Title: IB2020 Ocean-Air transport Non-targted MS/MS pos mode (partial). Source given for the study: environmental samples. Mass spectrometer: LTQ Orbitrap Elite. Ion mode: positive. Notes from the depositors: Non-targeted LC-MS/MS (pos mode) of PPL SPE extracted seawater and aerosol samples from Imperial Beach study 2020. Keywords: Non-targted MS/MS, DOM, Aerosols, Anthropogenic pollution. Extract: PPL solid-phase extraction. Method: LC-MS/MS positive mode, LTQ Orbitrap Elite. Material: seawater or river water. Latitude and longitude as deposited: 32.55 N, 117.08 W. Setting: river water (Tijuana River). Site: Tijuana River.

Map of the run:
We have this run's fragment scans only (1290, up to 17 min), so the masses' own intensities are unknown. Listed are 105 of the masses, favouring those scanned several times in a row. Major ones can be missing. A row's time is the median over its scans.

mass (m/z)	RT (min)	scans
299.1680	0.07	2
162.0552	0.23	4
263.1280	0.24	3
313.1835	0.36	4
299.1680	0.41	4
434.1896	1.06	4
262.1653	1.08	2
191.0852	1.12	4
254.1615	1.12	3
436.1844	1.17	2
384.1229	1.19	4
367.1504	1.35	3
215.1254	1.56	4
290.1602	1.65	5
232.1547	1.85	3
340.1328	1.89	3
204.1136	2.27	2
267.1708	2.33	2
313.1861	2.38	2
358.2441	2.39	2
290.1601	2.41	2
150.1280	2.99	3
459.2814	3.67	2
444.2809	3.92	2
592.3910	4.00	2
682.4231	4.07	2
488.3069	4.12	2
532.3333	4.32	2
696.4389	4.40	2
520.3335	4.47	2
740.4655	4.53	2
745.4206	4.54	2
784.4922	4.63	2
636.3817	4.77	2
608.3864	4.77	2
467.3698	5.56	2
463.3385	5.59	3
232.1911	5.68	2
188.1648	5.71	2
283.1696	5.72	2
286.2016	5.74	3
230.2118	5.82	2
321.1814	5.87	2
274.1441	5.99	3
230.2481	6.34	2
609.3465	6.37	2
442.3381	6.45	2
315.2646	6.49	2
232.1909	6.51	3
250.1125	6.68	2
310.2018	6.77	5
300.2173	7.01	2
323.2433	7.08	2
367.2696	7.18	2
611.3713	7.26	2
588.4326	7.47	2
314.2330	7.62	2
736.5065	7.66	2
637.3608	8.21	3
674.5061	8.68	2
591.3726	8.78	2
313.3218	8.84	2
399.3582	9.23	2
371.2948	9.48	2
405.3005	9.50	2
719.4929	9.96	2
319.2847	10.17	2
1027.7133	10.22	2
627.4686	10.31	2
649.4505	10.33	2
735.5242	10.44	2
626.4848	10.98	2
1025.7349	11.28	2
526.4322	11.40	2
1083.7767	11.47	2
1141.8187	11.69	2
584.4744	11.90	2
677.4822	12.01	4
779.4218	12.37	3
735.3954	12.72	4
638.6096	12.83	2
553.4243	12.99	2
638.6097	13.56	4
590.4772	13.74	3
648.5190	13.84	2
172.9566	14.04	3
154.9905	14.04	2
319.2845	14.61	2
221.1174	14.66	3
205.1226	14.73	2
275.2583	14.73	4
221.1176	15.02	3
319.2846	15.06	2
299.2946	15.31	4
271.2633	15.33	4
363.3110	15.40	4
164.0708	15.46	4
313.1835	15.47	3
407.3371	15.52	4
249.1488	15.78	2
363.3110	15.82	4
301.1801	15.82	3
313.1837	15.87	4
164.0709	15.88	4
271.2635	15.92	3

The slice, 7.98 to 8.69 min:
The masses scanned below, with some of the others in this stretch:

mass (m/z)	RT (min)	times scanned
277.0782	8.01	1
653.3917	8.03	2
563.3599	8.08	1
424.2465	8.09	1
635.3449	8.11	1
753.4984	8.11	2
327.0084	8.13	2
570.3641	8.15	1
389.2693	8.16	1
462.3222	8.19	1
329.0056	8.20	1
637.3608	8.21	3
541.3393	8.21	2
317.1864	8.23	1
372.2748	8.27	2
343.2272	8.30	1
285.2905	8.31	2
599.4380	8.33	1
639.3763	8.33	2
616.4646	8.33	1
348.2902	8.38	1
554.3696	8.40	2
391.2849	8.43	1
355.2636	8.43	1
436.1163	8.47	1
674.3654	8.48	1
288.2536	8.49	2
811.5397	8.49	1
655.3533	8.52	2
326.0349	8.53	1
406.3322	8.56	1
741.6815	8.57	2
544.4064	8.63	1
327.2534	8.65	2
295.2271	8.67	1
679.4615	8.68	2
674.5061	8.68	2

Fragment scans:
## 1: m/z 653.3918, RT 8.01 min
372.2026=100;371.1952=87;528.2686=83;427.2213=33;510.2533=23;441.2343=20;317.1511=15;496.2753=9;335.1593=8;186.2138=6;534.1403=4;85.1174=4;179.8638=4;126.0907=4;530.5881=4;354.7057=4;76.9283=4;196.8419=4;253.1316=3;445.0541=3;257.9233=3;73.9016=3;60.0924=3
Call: Tentative composition C36H53N4O7+. This scan alone may not settle the call.
Annotated peaks: 126.0907: C7H12NO+ | 335.1593: C17H23N2O5+ | 371.1952: C21H27N2O4+ | 372.2026: C21H28N2O4+• | 427.2213: C24H31N2O5+ | 441.2343: C20H33N4O7+ | 528.2686: C28H38N3O7+

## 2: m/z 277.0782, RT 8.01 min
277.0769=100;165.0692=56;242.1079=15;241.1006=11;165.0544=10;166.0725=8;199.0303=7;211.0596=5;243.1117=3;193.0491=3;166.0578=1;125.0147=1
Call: Tentatively (2-Chlorophenyl)diphenylmethanol, OC(c1ccccc1)(c1ccccc1)c1ccccc1Cl or a related isomer (C19H15ClO, [M+H-H2O]+).
Annotated peaks: 165.0692: C13H9+ | 199.0303: C13H8Cl+ | 241.1006: C19H13+ | 242.1079: C19H14+• | 277.0769: C19H14Cl+ precursor
Structure candidates for C19H15ClO [M+H-H2O]+, most likely first: (2-Chlorophenyl)diphenylmethanol, OC(c1ccccc1)(c1ccccc1)c1ccccc1Cl, p=0.49 | (4-chlorophenyl)-diphenylmethanol, OC(c1ccccc1)(c1ccccc1)c1ccc(Cl)cc1, p=0.03 | not listed, p=0.48

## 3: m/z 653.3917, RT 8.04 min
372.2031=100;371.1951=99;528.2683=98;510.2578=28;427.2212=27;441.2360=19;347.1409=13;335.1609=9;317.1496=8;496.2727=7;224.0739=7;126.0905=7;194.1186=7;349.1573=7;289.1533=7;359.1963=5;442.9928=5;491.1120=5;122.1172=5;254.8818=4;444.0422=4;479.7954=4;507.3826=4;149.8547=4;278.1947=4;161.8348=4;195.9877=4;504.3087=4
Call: Tentative composition C36H53N4O7+. This scan alone may not settle the call.
Annotated peaks: 126.0905: C7H12NO+ | 289.1533: C16H21N2O3+ | 317.1496: C17H21N2O4+ | 347.1409: C26H19O+ | 349.1573: C26H21O+ | 359.1963: C20H27N2O4+ | 371.1951: C21H27N2O4+ | 372.2031: C21H28N2O4+• | 427.2212: C24H31N2O5+ | 441.2360: C25H33N2O5+ | 507.3826: C34H51O3+ | 510.2578: C28H36N3O6+ | 528.2683: C28H38N3O7+

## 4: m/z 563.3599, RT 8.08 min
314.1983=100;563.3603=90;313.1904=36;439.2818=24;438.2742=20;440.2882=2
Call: Tentative formulas, best first: C33H47N4O4+ 0.16. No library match.

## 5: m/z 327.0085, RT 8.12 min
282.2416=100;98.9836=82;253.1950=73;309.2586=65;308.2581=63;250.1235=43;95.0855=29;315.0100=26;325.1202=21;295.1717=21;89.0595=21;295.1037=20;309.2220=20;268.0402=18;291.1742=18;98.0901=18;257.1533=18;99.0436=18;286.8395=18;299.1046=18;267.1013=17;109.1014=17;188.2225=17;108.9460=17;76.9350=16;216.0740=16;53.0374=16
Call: Tentative composition C9H19Cl3O4P+.

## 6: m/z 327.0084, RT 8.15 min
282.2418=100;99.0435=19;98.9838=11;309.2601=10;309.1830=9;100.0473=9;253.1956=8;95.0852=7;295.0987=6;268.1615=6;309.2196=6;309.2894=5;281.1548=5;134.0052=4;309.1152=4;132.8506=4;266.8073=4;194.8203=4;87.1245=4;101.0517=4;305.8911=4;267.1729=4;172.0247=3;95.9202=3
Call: Tentative composition C9H19Cl3O4P+. This scan alone may not settle the call.

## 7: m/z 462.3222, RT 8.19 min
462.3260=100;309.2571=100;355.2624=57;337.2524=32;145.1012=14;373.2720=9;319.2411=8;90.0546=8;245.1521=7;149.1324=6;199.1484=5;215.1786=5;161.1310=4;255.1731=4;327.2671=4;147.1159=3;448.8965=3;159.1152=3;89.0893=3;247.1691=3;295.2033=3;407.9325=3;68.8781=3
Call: Tentative formulas, best first: C27H44NO5+ 0.87. Assuming C27H44NO5+: assigned product ions: 373.2720 C24H37O3+, 355.2624 C24H35O2+, 337.2524 C24H33O+, 327.2671 C23H35O+, 319.2411 C24H31+, 309.2571 C23H33+, 255.1731 C18H23O+, 245.1521 C16H21O2+, 215.1786 C16H23+, 161.1310 C12H17+, 149.1324 C11H17+, 145.1012 C11H13+, 90.0546 C3H8NO2+. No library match.

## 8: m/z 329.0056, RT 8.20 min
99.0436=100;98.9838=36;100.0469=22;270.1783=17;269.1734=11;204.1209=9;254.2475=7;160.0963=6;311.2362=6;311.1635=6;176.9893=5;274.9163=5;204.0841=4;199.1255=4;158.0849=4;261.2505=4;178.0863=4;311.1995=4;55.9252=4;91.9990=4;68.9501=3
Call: Fragments with one fitting formula: 99.0436 C5H7O2+. Formula: undetermined. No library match.

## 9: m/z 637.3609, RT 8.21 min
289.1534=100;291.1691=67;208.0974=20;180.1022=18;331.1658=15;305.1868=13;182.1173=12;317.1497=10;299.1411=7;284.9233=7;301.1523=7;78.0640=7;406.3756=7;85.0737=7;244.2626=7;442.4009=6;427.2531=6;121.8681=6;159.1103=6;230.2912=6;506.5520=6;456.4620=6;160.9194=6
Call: Likely formula C35H48N4O7 ([M+H]+, ion C35H49N4O7+). Class: Tetrapyrroles and derivatives.
Annotated peaks: 182.1173: C10H16NO2+ | 244.2626: C15H34NO+ | 289.1534: C16H21N2O3+ | 291.1691: C16H23N2O3+ | 299.1411: C22H19O+ | 301.1523: C17H21N2O3+ | 305.1868: C20H23N3+• | 331.1658: C21H21N3O+• | 427.2531: C20H35N4O6+

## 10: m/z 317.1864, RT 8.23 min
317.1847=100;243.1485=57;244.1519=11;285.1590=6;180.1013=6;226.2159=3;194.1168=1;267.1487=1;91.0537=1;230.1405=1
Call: Tentatively CCC1=C(C)C(=O)NC1=Cc1[nH]c(C)c(CCC(=O)OC)c1C or a related isomer (C18H24N2O3, [M+H]+).
Annotated peaks: 180.1013: C10H14NO2+ | 243.1485: C15H19N2O+ | 285.1590: C17H21N2O2+ | 317.1847: C18H25N2O3+ precursor
Structure candidates for C18H24N2O3 [M+H]+, most likely first: CCC1=C(C)C(=O)NC1=Cc1[nH]c(C)c(CCC(=O)OC)c1C, p=0.14 | CCC1=C(C)C(=O)NC1=Cc1[nH]c(C)c(C)c1CCC(=O)OC, p=0.04 | not listed, p=0.82

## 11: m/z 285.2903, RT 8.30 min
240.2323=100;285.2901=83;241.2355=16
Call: Likely formula C17H36N2O ([M+H]+, ion C17H37N2O+).
Annotated peaks: 240.2323: C15H30NO+ | 285.2901: C17H37N2O+ precursor

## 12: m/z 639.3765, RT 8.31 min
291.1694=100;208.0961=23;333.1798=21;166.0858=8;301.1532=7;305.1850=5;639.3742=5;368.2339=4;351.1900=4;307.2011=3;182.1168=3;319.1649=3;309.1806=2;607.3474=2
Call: Tentative formulas, best first: C35H51N4O7+ 0.12. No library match.

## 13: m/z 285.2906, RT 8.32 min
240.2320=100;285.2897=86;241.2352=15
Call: Likely formula C17H36N2O ([M+H]+, ion C17H37N2O+).
Annotated peaks: 240.2320: C15H30NO+ | 285.2897: C17H37N2O+ precursor

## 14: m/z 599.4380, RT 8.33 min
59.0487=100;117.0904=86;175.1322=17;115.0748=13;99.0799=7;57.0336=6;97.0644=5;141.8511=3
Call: [M+H]+, C30H62O11, CC(O)COC(C)COC(C)COC(C)COC(C)COC(C)COC(C)COC(C)COC(C)COC(C)CO, PPG (10) [level 2].
Annotated peaks: 57.0336: C3H5O+ | 59.0487: C3H7O+ | 99.0799: C6H11O+ | 115.0748: C6H11O2+ | 117.0904: C6H13O2+ | 175.1322: C9H19O3+

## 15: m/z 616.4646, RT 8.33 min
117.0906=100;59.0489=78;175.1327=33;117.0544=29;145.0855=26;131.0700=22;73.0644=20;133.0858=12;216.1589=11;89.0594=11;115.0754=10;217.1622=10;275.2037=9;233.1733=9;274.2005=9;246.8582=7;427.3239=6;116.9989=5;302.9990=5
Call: Appears at about the same time as scan 14, and the two masses fit one molecule, C30H62O11, as [M+H]+ there and [M+NH4]+ here. [M+NH4]+ of C30H62O11, probably PPG (10), CC(O)COC(C)COC(C)COC(C)COC(C)COC(C)COC(C)COC(C)COC(C)COC(C)CO. Class: Organooxygen compounds.
Annotated peaks: 59.0489: C3H7O+ | 73.0644: C4H9O+ | 89.0594: C4H9O2+ | 115.0754: C6H11O2+ | 117.0544: C5H9O3+ | 117.0906: C6H13O2+ | 131.0700: C6H11O3+ | 133.0858: C6H13O3+ | 145.0855: C7H13O3+ | 175.1327: C9H19O3+ | 216.1589: C11H22NO3+ | 233.1733: C12H25O4+ | 274.2005: C14H28NO4+
Structure candidates for C30H62O11 [M+NH4]+, most likely first: PPG (10), CC(O)COC(C)COC(C)COC(C)COC(C)COC(C)COC(C)COC(C)COC(C)COC(C)CO, p=0.77 | not listed, p=0.23

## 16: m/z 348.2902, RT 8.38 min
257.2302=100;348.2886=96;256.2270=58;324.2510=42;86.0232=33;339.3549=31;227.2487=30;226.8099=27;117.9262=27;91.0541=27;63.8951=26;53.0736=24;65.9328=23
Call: Tentative composition C22H38NO2+.

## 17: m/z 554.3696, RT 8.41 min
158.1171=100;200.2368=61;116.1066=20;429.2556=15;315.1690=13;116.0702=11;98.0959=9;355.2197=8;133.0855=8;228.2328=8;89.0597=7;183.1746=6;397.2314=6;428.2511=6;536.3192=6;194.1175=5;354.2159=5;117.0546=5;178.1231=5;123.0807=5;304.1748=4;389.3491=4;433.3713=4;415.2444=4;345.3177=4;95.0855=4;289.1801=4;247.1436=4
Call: Likely formula C30H51NO8 ([M+H]+, ion C30H52NO8+).
Annotated peaks: 98.0959: C6H12N+ | 116.0702: C5H10NO2+ | 116.1066: C6H14NO+ | 117.0546: C5H9O3+ | 123.0807: C8H11O+ | 158.1171: C8H16NO2+ | 183.1746: C12H23O+ | 194.1175: C11H16NO2+ | 200.2368: C13H30N+ | 304.1748: C14H26NO6+

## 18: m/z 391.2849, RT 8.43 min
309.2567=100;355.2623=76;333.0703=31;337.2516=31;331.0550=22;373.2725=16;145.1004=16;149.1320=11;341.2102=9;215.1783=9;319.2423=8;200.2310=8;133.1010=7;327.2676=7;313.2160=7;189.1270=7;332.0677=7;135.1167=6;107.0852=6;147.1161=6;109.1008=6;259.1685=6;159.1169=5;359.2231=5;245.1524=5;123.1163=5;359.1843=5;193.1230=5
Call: Tentatively 12-Ketolithocholic acid, CC(CCC(=O)O)C1CCC2C3CCC4CC(O)CCC4(C)C3CC(=O)C12C or a related isomer (C24H38O4, [M+H]+).
Annotated peaks: 107.0852: C8H11+ | 109.1008: C8H13+ | 123.1163: C9H15+ | 133.1010: C10H13+ | 135.1167: C10H15+ | 145.1004: C11H13+ | 147.1161: C11H15+ | 149.1320: C11H17+ | 159.1169: C12H15+ | 189.1270: C13H17O+ | 215.1783: C16H23+ | 245.1524: C16H21O2+ | 259.1685: C17H23O2+ | 309.2567: C23H33+ | 313.2160: C21H29O2+ | 327.2676: C23H35O+ | 337.2516: C24H33O+ | 355.2623: C24H35O2+ | 373.2725: C24H37O3+
Structure candidates for C24H38O4 [M+H]+, most likely first: 12-Ketolithocholic acid, CC(CCC(=O)O)C1CCC2C3CCC4CC(O)CCC4(C)C3CC(=O)C12C, p=0.45 | 7beta-Hydroxy-12-oxo-5beta-cholan-24-oic Acid, CC(CCC(=O)O)C1CCC2C3C(O)CC4CCCCC4(C)C3CC(=O)C12C, p=0.09 | CC(CC(O)C(=O)O)C1CCC2C3CCC4CCCCC4(C)C3CC(=O)C12C, p=0.03 | not listed, p=0.43

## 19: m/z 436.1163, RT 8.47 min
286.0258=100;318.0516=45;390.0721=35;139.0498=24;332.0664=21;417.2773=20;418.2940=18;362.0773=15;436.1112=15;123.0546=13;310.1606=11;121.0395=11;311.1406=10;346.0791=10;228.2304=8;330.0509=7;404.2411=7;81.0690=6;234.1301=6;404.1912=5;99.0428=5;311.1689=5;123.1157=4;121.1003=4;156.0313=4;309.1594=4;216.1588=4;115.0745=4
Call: Losses from the precursor: C2H6O to 390.0721. Fragments with one fitting formula: 139.0498 C6H7N2O2+, 123.0546 C6H7N2O+, 81.0690 C6H9+. Formula: undetermined. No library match.

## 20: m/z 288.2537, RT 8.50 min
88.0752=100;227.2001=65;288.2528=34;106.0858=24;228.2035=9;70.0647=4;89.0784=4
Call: Tentatively Lauryl diethanolamide, CCCCCCCCCCCC(=O)N(CCO)CCO or a related isomer (C16H33NO3, [M+H]+). Class: Fatty Acyls.
Annotated peaks: 70.0647: C4H8N+ | 88.0752: C4H10NO+ | 106.0858: C4H12NO2+ | 227.2001: C14H27O2+ | 288.2528: C16H34NO3+ precursor

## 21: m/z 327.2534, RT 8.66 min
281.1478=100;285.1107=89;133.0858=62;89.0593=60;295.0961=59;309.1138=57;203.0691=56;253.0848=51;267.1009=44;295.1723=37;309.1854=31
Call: Composition C19H35O4+; not identified further. This scan alone may not settle the call.

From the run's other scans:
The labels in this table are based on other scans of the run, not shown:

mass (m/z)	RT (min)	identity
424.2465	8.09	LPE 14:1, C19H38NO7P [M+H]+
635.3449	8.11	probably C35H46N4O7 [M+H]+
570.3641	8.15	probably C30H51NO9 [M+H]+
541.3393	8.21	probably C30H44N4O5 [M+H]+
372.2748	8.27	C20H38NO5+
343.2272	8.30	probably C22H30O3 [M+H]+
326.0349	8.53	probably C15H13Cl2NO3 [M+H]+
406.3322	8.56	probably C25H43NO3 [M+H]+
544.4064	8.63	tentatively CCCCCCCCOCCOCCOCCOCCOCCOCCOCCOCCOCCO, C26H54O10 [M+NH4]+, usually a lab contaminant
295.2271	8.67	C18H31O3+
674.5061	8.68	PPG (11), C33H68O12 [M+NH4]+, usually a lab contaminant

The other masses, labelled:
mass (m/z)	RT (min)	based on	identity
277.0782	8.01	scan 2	tentatively (2-Chlorophenyl)diphenylmethanol or an isomer, C19H15ClO [M+H-H2O]+
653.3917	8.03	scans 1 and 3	tentatively C36H53N4O7+
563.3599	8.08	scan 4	no label
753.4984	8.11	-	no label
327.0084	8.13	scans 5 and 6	tentatively C9H19Cl3O4P+
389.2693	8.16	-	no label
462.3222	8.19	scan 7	no label
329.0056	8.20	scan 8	no label
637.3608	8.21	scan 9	probably C35H48N4O7 [M+H]+
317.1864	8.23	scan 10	tentatively CCC1=C(C)C(=O)NC1=Cc1[nH]c(C)c(CCC(=O)OC)c1C or an isomer, C18H24N2O3 [M+H]+
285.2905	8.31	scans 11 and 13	probably C17H36N2O [M+H]+
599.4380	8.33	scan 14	putatively PPG (10), C30H62O11 [M+H]+, usually a lab contaminant
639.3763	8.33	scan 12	no label
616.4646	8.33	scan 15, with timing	probably [M+NH4]+ of the molecule that gives 599.4380 (putatively PPG (10)), usually a lab contaminant
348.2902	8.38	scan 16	tentatively C22H38NO2+
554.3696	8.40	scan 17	probably C30H51NO8 [M+H]+
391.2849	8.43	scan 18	tentatively 12-Ketolithocholic acid or an isomer, C24H38O4 [M+H]+
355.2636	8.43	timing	probably [M+H-2H2O]+ of the molecule that gives 391.2849 (tentatively 12-Ketolithocholic acid or an isomer)
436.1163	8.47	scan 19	no label
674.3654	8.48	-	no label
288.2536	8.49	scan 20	tentatively Lauryl diethanolamide or an isomer, C16H33NO3 [M+H]+, usually a lab contaminant
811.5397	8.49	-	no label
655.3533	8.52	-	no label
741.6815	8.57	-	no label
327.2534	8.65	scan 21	probably C19H35O4+
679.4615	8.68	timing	probably [M+Na]+ of the molecule that gives 674.5061 (PPG (11)), usually a lab contaminant

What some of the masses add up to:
- At 8.33 min, 2 masses probably come from one molecule, putatively PPG (10) (C30H62O11), usually a lab contaminant: 599.4380 [M+H]+ and 616.4646 [M+NH4]+.
- At 8.43 min, 2 masses probably come from one molecule, tentatively 12-Ketolithocholic acid or an isomer (C24H38O4): 391.2849 [M+H]+ and 355.2636 [M+H-2H2O]+.
- At 8.68 min, 2 masses probably come from one molecule, PPG (11) (C33H68O12), usually a lab contaminant: 674.5061 [M+NH4]+ and 679.4615 [M+Na]+.